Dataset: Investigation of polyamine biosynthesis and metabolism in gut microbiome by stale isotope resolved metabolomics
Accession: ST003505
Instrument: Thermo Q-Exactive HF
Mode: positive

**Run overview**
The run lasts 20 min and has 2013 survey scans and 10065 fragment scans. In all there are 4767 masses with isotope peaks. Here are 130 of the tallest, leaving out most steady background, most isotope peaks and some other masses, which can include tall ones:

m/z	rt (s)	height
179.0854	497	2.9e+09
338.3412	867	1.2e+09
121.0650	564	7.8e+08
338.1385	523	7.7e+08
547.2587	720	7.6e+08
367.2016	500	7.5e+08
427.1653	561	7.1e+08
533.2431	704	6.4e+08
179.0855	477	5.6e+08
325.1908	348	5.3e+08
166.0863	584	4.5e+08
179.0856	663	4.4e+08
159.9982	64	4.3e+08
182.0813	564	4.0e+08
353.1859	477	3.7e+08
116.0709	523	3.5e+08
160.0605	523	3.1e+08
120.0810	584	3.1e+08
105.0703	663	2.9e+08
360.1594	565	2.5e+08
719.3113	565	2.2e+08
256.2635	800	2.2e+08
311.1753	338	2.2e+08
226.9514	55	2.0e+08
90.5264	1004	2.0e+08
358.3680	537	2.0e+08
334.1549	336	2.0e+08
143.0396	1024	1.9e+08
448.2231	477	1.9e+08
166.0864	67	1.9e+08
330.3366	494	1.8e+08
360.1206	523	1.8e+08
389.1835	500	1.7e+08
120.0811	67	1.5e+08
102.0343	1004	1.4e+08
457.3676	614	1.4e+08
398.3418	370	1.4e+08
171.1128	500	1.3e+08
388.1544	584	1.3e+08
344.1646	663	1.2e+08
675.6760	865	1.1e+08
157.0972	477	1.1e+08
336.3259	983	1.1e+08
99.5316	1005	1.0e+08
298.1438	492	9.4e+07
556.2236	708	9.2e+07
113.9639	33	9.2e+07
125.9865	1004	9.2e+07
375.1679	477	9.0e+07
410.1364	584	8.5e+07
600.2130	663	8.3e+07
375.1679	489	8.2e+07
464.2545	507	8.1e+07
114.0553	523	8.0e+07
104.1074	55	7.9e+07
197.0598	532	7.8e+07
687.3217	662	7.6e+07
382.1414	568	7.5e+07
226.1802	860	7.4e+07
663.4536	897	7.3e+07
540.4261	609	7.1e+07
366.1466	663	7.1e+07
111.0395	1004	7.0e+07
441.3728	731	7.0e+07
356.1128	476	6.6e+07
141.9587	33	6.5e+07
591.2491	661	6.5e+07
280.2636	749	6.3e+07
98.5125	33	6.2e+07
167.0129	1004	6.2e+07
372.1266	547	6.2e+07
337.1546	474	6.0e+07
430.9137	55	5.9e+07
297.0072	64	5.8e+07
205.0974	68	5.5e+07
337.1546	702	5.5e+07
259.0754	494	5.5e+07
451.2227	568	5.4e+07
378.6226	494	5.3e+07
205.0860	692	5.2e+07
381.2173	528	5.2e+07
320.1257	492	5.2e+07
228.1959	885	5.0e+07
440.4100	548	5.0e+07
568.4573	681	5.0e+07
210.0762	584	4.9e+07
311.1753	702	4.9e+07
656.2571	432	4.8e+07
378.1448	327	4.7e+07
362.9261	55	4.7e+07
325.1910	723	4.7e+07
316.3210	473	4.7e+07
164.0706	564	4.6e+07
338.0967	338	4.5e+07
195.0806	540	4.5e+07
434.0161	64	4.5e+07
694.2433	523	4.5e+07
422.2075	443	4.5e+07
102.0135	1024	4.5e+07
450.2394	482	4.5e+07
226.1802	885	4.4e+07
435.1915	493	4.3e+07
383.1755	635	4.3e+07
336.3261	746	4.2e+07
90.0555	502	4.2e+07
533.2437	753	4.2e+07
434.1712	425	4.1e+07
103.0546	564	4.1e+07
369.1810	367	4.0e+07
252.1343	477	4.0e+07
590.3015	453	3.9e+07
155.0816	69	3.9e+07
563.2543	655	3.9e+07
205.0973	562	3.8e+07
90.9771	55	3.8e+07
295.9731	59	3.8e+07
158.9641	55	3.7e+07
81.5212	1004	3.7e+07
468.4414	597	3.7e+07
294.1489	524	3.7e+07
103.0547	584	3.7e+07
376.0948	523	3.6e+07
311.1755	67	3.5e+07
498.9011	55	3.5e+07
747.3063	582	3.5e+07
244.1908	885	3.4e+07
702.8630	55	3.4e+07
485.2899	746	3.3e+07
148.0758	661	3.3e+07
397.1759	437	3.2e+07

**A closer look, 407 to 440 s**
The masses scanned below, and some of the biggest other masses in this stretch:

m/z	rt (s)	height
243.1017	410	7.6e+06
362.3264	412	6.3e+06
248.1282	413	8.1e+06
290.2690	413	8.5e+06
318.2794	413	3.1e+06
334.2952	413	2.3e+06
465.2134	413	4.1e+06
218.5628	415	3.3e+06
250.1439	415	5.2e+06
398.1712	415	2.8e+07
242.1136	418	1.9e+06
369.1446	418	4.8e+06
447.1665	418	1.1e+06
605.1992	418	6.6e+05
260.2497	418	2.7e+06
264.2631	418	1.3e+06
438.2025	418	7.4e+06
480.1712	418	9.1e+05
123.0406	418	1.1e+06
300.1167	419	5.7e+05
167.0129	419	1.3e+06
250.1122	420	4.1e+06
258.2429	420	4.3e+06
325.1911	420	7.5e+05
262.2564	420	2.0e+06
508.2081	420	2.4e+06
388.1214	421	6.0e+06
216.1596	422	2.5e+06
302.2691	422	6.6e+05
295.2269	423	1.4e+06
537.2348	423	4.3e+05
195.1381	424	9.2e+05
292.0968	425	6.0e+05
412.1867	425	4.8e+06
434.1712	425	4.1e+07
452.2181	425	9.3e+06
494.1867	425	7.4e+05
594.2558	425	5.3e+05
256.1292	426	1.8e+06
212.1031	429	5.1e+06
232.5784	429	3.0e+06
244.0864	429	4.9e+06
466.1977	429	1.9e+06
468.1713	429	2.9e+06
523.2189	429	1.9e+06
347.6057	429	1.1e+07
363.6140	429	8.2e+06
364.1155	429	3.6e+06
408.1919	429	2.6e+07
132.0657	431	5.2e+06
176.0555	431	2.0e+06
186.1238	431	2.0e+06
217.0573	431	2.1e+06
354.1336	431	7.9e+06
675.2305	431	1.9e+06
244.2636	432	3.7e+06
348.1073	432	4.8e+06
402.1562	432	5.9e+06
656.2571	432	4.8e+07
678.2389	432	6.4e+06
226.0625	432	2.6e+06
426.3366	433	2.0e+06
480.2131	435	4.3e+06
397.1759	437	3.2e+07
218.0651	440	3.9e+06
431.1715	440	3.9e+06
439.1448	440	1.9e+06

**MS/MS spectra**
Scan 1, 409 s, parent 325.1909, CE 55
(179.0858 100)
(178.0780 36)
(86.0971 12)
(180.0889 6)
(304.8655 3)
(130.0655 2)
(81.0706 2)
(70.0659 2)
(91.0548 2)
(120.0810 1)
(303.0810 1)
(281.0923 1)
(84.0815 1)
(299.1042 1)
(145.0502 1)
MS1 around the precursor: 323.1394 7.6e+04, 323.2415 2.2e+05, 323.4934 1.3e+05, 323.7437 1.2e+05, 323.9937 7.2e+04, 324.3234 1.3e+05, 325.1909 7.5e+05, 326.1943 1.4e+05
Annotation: Ion formula C20H25N2O2+; adduct and structure open.
Annotated peaks:
  86.0971 C5H12N+
  178.0780 C14H10+•
  179.0858 C14H11+

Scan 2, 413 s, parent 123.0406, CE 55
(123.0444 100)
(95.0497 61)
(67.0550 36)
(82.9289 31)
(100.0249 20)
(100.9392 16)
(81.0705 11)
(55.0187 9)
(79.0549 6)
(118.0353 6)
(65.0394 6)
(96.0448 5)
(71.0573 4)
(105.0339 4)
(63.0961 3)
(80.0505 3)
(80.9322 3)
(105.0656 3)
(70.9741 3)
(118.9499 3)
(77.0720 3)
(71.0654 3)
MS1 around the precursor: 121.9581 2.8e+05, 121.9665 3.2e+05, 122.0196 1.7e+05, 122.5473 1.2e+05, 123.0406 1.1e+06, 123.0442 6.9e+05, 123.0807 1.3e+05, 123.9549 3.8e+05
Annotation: By mass alone: 67.0550 C5H7+. The spectrum may be mixed.

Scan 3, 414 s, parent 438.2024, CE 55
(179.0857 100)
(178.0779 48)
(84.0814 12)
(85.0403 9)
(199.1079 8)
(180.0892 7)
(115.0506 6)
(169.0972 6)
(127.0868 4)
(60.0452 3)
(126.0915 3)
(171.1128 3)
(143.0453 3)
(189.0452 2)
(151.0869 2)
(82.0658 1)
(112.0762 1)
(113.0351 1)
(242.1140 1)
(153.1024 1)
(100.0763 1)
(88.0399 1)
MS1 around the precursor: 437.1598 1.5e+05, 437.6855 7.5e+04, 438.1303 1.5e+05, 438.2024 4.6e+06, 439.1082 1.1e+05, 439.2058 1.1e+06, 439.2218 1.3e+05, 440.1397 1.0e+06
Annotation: Ion C24H28N3O5+, likely [M+H]+ of C24H27N3O5; structure open. Likely class: Fluorenes.
Annotated peaks:
  84.0814 C5H10N+
  85.0403 C3H5N2O+
  115.0506 C4H7N2O2+
  169.0972 C8H13N2O2+
  178.0779 C14H10+•
  179.0857 C14H11+
  199.1079 C9H15N2O3+

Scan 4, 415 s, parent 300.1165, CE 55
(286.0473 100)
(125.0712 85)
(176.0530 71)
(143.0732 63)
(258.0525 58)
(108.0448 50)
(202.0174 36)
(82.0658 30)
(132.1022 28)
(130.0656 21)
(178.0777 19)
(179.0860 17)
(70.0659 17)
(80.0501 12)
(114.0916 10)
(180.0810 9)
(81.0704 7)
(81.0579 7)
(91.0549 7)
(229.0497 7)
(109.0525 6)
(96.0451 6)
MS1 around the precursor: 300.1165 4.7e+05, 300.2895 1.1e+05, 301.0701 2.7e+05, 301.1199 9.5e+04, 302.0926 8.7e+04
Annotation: By mass alone: 132.1022 C6H14NO2+, 130.0656 C9H8N+, 125.0712 C6H9N2O+, 114.0916 C6H12NO+, 108.0448 C6H6NO+, 96.0451 C5H6NO+, 91.0549 C7H7+, 82.0658 C5H8N+, 81.0704 C6H9+, 80.0501 C5H6N+, 70.0659 C4H8N+. Possible markers: 130.0656 (indole methylene), 70.0659 (proline immonium).

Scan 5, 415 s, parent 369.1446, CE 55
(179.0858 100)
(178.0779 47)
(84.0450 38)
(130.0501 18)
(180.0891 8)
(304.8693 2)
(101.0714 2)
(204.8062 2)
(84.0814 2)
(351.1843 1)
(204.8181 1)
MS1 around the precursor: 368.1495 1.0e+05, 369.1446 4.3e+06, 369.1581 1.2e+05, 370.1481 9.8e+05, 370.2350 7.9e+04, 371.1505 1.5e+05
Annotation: Ion C20H21N2O5+, likely [M+H]+ of C20H20N2O5; structure open. Likely class: Carboxylic acids and derivatives.
Annotated peaks:
  84.0450 C4H6NO+
  130.0501 C5H8NO3+
  178.0779 C14H10+•
  179.0858 C14H11+
Chance of each structure:
  0.50 Fmoc-glutamine, NC(=O)CCC(NC(=O)OCC1c2ccccc2-c2ccccc21)C(=O)O as [M+H]+
  0.04 O=C(O)C1CCC(=O)N1C(=O)OCC1c2ccccc2-c2ccccc21 as [M+NH4]+
  0.03 O=C1CC(C(=O)O)N(C(=O)OCC2c3ccccc3-c3ccccc32)C1 as [M+NH4]+
  0.43 something else

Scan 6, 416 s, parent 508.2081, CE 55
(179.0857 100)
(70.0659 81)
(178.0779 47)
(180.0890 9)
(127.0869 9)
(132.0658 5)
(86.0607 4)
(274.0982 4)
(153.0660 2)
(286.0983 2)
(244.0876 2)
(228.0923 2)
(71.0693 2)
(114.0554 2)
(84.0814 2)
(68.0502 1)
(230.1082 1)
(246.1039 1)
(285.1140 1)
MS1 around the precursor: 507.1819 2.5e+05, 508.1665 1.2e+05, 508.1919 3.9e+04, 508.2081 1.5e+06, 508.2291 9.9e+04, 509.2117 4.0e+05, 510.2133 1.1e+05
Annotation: Tentatively O=C(NCC(=O)N1CCCC1C(=O)N1CC(O)CC1C(=O)O)OCC1c2ccccc2-c2ccccc21 or a related isomer (C27H29N3O7, [M+H]+).
Annotated peaks:
  70.0659 C4H8N+
  86.0607 C4H8NO+
  127.0869 C6H11N2O+
  132.0658 C5H10NO3+
  178.0779 C14H10+•
  179.0857 C14H11+
Chance of each structure for C27H29N3O7 [M+H]+:
  0.20 O=C(NCC(=O)N1CCCC1C(=O)N1CC(O)CC1C(=O)O)OCC1c2ccccc2-c2ccccc21
  0.80 something else

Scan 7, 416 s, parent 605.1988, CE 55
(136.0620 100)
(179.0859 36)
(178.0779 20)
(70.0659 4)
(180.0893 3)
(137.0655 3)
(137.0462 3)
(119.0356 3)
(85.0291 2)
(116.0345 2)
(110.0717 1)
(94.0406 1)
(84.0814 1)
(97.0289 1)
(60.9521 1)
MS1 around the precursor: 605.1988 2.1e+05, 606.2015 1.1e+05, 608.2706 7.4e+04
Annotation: Best ion formula, uncertain: C29H29N6O9+.
Annotated peaks:
  178.0779 C14H10+•
  179.0859 C14H11+

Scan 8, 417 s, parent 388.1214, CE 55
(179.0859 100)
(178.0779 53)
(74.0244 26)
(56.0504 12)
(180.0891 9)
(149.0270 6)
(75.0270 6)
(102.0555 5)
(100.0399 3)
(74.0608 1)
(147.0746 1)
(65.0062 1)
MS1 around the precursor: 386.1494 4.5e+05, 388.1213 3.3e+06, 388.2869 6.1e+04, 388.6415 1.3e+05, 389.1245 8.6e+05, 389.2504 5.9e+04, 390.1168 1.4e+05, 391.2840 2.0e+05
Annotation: Tentatively C[S+]([O-])CCC(NC(=O)OCC1c2ccccc2-c2ccccc21)C(=O)O (C20H21NO5S, [M+H]+). Likely class: Fluorenes.
Annotated peaks:
  56.0504 C3H6N+
  74.0244 C2H4NO2+
  102.0555 C4H8NO2+
  149.0270 C5H9O3S+
  178.0779 C14H10+•
  179.0859 C14H11+
Chance of each structure for C20H21NO5S [M+H]+:
  0.68 C[S+]([O-])CCC(NC(=O)OCC1c2ccccc2-c2ccccc21)C(=O)O
  0.32 something else

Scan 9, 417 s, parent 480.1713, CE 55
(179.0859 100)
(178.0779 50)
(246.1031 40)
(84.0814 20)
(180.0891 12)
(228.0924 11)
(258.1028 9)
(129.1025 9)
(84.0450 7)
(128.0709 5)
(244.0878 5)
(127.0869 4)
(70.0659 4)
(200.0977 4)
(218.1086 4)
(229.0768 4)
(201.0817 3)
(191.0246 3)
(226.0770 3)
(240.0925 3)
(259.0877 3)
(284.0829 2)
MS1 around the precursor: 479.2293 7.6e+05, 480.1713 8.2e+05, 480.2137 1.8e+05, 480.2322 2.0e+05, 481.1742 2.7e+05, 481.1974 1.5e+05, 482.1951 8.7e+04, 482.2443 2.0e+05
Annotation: By mass alone: 129.1025 C6H13N2O+, 128.0709 C6H10NO2+, 84.0814 C5H10N+, 84.0450 C4H6NO+. Possible markers: 84.0814 (lysine or pipecolate immonium).

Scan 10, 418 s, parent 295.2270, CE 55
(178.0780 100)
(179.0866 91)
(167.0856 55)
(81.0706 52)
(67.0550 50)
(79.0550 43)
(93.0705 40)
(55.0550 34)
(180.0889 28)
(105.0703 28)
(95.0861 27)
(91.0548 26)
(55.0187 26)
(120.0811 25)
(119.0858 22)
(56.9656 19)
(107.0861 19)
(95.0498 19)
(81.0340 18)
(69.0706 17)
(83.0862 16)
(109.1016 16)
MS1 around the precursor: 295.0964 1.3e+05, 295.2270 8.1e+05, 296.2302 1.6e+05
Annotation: By mass alone: 119.0858 C9H11+, 109.1016 C8H13+, 107.0861 C8H11+, 105.0703 C8H9+, 95.0861 C7H11+, 95.0498 C6H7O+, 93.0705 C7H9+, 91.0548 C7H7+, 83.0862 C6H11+, 81.0706 C6H9+, 81.0340 C5H5O+, 79.0550 C6H7+, 69.0706 C5H9+. Possible markers: 91.0548 (benzyl or tropylium).

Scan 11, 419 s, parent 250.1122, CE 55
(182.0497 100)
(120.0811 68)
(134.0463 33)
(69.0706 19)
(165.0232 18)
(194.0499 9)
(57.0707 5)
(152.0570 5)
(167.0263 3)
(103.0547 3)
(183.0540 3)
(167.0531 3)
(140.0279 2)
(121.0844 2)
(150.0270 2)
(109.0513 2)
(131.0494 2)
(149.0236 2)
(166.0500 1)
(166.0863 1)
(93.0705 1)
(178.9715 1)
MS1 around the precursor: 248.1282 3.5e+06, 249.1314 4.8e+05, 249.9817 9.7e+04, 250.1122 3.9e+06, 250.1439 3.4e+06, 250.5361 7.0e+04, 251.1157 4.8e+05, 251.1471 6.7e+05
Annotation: Ion C11H16N5S+, likely [M+H]+ of C11H15N5S; structure open. Likely class: Imidazopyrimidines.
Annotated peaks:
  57.0707 C4H9+
  69.0706 C5H9+
  120.0811 C8H10N+
  134.0463 C5H4N5+
  165.0232 C6H5N4S+ loss of C5H11N
  182.0497 C6H8N5S+ loss of C5H8
  194.0499 C7H8N5S+ loss of C4H8
Chance of each structure for C11H15N5S [M+H]+:
  0.48 N-(3-methylbut-2-enyl)-2-methylsulfanyl-7H-purin-6-amine, CSc1nc(NCC=C(C)C)c2[nH]cnc2n1
  0.52 something else

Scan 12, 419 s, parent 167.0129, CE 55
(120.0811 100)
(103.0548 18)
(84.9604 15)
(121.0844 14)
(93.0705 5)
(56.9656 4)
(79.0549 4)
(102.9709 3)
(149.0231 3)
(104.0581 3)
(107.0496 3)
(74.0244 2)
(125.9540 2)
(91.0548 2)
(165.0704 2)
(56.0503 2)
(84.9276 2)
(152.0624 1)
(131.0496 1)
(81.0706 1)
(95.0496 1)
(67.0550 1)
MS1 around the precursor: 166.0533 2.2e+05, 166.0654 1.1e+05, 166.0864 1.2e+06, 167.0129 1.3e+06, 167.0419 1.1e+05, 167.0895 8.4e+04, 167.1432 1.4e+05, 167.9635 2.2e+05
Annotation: No confident match or formula.

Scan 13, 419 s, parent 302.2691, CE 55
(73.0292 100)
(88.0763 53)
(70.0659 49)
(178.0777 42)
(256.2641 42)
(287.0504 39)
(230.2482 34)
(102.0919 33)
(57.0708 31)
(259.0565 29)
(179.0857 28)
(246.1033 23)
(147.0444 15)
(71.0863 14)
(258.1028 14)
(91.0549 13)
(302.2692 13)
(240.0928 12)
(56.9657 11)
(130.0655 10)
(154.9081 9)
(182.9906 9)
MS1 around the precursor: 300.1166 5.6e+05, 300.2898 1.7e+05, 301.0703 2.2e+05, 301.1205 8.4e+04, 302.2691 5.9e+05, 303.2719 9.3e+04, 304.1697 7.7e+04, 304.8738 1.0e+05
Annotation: Ion formula C17H36NO3+; adduct and structure open.
Annotated peaks:
  57.0708 C4H9+
  70.0659 C4H8N+
  71.0863 C5H11+
  73.0292 C3H5O2+
  88.0763 C4H10NO+
  91.0549 C7H7+
  102.0919 C5H12NO+
  230.2482 C14H32NO+ loss of C3H4O2
  256.2641 C16H34NO+ loss of CH2O2
  302.2692 C17H36NO3+ precursor

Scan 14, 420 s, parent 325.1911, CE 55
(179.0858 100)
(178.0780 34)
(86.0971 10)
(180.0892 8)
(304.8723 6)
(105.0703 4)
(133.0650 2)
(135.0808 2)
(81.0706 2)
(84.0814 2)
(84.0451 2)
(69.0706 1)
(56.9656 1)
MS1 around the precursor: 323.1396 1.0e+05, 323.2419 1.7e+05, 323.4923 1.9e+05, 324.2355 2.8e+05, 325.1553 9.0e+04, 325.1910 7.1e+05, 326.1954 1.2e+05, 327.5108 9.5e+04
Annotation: Ion formula C20H25N2O2+; adduct and structure open.
Annotated peaks:
  86.0971 C5H12N+
  178.0780 C14H10+•
  179.0858 C14H11+

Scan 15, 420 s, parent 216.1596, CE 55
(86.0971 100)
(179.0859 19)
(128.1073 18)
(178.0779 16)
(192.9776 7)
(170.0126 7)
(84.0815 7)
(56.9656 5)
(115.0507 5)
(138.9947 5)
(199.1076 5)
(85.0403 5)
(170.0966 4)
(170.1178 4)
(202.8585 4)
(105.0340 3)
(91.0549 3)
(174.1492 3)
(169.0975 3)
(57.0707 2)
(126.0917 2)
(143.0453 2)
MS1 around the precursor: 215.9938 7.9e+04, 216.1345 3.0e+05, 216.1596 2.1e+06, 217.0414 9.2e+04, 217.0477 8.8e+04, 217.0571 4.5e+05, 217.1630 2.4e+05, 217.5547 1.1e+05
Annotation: Tentatively Ethyl 3-(N-butylacetamido)propionate, CCCCN(CCC(=O)OCC)C(C)=O or a related isomer (C11H21NO3, [M+H]+).
Annotated peaks:
  84.0815 C5H10N+
  86.0971 C5H12N+
  128.1073 C7H14NO+ loss of C4H8O2
  170.1178 C9H16NO2+ loss of C2H6O
Chance of each structure for C11H21NO3 [M+H]+:
  0.31 Ethyl 3-(N-butylacetamido)propionate, CCCCN(CCC(=O)OCC)C(C)=O
  0.69 something else

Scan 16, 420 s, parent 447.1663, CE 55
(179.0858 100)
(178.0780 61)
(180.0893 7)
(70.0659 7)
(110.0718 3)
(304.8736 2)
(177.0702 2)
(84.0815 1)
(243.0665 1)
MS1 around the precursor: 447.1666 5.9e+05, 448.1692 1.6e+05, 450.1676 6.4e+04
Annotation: Best ion formula, uncertain: C24H23N4O5+.
Annotated peaks:
  70.0659 C4H8N+
  178.0780 C14H10+•
  179.0858 C14H11+
Chance of each structure for C24H22N4O5 [M+H]+:
  0.47 O=C(NCC(=O)N1Cc2[nH]cnc2CC1C(=O)O)OCC1c2ccccc2-c2ccccc21
  0.53 something else

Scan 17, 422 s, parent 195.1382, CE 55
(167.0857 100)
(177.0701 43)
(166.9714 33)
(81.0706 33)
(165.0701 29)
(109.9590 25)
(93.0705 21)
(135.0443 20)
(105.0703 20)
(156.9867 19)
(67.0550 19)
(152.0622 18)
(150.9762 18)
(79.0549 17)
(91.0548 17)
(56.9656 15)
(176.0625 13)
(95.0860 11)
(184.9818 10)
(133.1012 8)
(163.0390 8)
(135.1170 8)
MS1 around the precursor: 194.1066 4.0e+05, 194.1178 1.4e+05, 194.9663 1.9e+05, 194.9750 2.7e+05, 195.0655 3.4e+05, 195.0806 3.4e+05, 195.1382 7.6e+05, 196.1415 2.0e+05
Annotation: Best ion formula, uncertain: C12H19O2+. The call may need more than this one scan. Much of the strong signal is not assigned to this ion. The spectrum may be mixed.

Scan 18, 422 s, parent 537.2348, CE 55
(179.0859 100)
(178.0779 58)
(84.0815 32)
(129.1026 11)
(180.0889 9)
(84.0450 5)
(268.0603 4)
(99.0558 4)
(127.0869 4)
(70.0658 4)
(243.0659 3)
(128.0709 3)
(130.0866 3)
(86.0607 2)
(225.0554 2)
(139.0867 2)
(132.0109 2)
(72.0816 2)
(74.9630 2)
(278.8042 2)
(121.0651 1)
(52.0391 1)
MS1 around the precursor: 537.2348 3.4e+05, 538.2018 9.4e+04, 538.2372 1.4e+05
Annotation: Best ion formula, uncertain: C28H33N4O7+.
Annotated peaks:
  84.0450 C4H6NO+
  84.0815 C5H10N+
  99.0558 C4H7N2O+
  127.0869 C6H11N2O+
  129.1026 C6H13N2O+
  178.0779 C14H10+•
  179.0859 C14H11+

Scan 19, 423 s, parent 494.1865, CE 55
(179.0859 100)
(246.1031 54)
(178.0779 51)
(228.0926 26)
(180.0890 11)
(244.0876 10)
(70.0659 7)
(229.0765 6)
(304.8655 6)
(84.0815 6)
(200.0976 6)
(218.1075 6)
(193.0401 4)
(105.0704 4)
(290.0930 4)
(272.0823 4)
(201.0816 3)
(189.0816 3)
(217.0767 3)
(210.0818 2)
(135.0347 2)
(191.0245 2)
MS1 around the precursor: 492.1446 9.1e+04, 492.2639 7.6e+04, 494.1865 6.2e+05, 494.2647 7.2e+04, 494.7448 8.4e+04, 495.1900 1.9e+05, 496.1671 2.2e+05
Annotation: By mass alone: 84.0815 C5H10N+, 70.0659 C4H8N+. Candidate ion formulas, none certain: C24H34NO6P2+ 0.14.

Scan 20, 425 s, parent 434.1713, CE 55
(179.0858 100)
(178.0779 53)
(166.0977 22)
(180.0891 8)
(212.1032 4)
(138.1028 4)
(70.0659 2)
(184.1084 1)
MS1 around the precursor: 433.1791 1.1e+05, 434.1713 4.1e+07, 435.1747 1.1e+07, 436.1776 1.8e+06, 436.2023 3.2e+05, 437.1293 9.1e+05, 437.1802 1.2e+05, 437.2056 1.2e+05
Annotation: Best ion formula, uncertain: C24H24N3O5+.
Annotated peaks:
  138.1028 C7H12N3+
  166.0977 C8H12N3O+
  178.0779 C14H10+•
  179.0858 C14H11+
  212.1032 C9H14N3O3+

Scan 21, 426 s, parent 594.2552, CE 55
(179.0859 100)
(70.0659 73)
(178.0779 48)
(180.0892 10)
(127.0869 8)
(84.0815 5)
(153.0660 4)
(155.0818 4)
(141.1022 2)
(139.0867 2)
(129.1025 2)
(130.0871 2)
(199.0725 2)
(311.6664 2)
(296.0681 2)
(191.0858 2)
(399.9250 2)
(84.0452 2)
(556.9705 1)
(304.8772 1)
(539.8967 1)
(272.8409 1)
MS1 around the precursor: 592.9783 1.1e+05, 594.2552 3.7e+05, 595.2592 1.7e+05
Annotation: By mass alone: 127.0869 C6H11N2O+, 84.0815 C5H10N+, 70.0659 C4H8N+. Possible markers: 70.0659 (proline immonium).

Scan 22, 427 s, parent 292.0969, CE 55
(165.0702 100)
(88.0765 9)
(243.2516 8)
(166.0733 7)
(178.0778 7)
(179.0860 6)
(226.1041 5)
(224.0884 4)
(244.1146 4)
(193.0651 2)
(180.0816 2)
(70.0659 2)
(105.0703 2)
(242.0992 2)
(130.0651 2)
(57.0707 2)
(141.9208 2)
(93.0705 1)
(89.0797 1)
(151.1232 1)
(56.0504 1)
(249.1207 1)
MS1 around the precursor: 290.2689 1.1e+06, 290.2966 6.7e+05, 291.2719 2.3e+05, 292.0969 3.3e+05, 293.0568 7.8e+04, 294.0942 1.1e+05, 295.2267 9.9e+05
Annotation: Candidate ion formulas, none certain: C18H14NO3+ 0.76. Assuming C18H14NO3+: assigned product ions: 179.0860 C14H11+, 165.0702 C13H9+.

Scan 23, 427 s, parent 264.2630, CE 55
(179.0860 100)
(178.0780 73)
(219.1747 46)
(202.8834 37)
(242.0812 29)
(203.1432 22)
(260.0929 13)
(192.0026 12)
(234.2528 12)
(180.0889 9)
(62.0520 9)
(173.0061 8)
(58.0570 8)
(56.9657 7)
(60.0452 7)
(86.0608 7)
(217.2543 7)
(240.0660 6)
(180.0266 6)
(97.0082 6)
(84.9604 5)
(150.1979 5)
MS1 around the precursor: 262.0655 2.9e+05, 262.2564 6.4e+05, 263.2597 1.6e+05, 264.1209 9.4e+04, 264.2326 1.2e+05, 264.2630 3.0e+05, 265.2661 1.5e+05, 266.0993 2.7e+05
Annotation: Losses from the precursor: CH2O to 234.2528.

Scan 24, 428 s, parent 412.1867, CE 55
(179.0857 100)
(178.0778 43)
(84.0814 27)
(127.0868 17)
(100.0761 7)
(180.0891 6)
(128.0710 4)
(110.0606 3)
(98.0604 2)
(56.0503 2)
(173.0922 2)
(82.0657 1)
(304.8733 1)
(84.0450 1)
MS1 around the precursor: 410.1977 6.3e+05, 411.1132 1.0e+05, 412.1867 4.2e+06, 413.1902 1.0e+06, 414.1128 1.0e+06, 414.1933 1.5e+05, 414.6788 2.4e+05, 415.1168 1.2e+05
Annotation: Tentatively NC(=O)NCCCCC(NC(=O)OCC1c2ccccc2-c2ccccc21)C(=O)O (C22H25N3O5, [M+H]+).
Annotated peaks:
  84.0814 C5H10N+
  100.0761 C5H10NO+
  127.0868 C6H11N2O+
  178.0778 C14H10+•
  179.0857 C14H11+
Chance of each structure for C22H25N3O5 [M+H]+:
  0.64 NC(=O)NCCCCC(NC(=O)OCC1c2ccccc2-c2ccccc21)C(=O)O
  0.36 something else

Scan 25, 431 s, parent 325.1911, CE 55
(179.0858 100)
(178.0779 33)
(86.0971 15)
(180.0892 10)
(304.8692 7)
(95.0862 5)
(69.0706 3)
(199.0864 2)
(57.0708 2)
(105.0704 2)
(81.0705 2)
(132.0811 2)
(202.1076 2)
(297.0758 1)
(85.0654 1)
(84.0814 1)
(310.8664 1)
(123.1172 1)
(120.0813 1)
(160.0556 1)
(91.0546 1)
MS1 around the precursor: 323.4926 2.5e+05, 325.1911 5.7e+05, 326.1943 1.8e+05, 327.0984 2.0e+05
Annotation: Ion formula C20H25N2O2+; adduct and structure open. Likely class: Fluorenes.
Annotated peaks:
  86.0971 C5H12N+
  95.0862 C7H11+
  178.0779 C14H10+•
  179.0858 C14H11+

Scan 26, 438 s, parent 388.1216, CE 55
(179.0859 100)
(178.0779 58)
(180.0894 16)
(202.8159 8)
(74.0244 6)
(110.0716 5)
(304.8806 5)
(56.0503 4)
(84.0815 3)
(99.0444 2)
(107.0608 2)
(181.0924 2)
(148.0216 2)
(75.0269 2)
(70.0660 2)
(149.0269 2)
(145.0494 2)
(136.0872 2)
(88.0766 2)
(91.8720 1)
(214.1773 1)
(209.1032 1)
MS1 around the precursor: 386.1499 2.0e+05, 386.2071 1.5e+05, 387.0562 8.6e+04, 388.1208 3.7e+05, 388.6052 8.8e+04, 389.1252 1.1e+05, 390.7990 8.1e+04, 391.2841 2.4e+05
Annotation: Ion formula C20H22NO5S+; adduct and structure open.
Annotated peaks:
  56.0503 C3H6N+
  74.0244 C2H4NO2+
  178.0779 C14H10+•
  179.0859 C14H11+

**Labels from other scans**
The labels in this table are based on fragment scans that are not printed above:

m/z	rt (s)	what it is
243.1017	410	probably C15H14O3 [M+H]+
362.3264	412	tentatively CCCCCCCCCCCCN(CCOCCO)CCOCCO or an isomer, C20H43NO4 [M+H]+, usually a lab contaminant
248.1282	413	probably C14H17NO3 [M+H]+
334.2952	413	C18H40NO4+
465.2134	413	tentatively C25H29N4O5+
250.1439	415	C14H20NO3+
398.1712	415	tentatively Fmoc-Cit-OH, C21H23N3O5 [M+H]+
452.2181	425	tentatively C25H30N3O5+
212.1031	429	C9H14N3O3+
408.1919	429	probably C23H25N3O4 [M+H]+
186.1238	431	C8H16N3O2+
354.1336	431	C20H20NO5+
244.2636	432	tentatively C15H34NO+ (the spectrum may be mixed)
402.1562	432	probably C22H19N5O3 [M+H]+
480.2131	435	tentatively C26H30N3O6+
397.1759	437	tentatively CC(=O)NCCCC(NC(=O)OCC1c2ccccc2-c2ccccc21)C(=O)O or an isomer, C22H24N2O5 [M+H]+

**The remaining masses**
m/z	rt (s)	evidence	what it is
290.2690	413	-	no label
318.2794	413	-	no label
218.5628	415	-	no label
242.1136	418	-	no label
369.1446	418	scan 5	probably C20H20N2O5 [M+H]+
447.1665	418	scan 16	tentatively C24H23N4O5+
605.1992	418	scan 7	tentatively C29H29N6O9+
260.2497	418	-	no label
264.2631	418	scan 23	no label
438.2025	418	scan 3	probably C24H27N3O5 [M+H]+
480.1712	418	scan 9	no label
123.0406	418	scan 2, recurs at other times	no label (perhaps background, or a peak's tail)
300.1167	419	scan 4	no label
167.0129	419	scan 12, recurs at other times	no label (perhaps background, or a peak's tail)
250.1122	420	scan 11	probably C11H15N5S [M+H]+
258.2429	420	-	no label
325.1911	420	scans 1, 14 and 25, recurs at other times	C20H25N2O2+ (perhaps background, or a peak's tail)
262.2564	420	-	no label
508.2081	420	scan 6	tentatively O=C(NCC(=O)N1CCCC1C(=O)N1CC(O)CC1C(=O)O)OCC1c2ccccc2-c2ccccc21 or an isomer, C27H29N3O7 [M+H]+
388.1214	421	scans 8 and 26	tentatively C[S+]([O-])CCC(NC(=O)OCC1c2ccccc2-c2ccccc21)C(=O)O, C20H21NO5S [M+H]+
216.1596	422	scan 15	tentatively Ethyl 3-(N-butylacetamido)propionate or an isomer, C11H21NO3 [M+H]+
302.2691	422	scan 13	C17H36NO3+
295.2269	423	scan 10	no label
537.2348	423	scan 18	tentatively C28H33N4O7+
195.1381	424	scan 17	tentatively C12H19O2+ (the spectrum may be mixed)
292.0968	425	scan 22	no label
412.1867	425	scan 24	tentatively NC(=O)NCCCCC(NC(=O)OCC1c2ccccc2-c2ccccc21)C(=O)O, C22H25N3O5 [M+H]+
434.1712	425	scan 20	tentatively C24H24N3O5+
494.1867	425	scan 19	no label
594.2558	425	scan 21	no label
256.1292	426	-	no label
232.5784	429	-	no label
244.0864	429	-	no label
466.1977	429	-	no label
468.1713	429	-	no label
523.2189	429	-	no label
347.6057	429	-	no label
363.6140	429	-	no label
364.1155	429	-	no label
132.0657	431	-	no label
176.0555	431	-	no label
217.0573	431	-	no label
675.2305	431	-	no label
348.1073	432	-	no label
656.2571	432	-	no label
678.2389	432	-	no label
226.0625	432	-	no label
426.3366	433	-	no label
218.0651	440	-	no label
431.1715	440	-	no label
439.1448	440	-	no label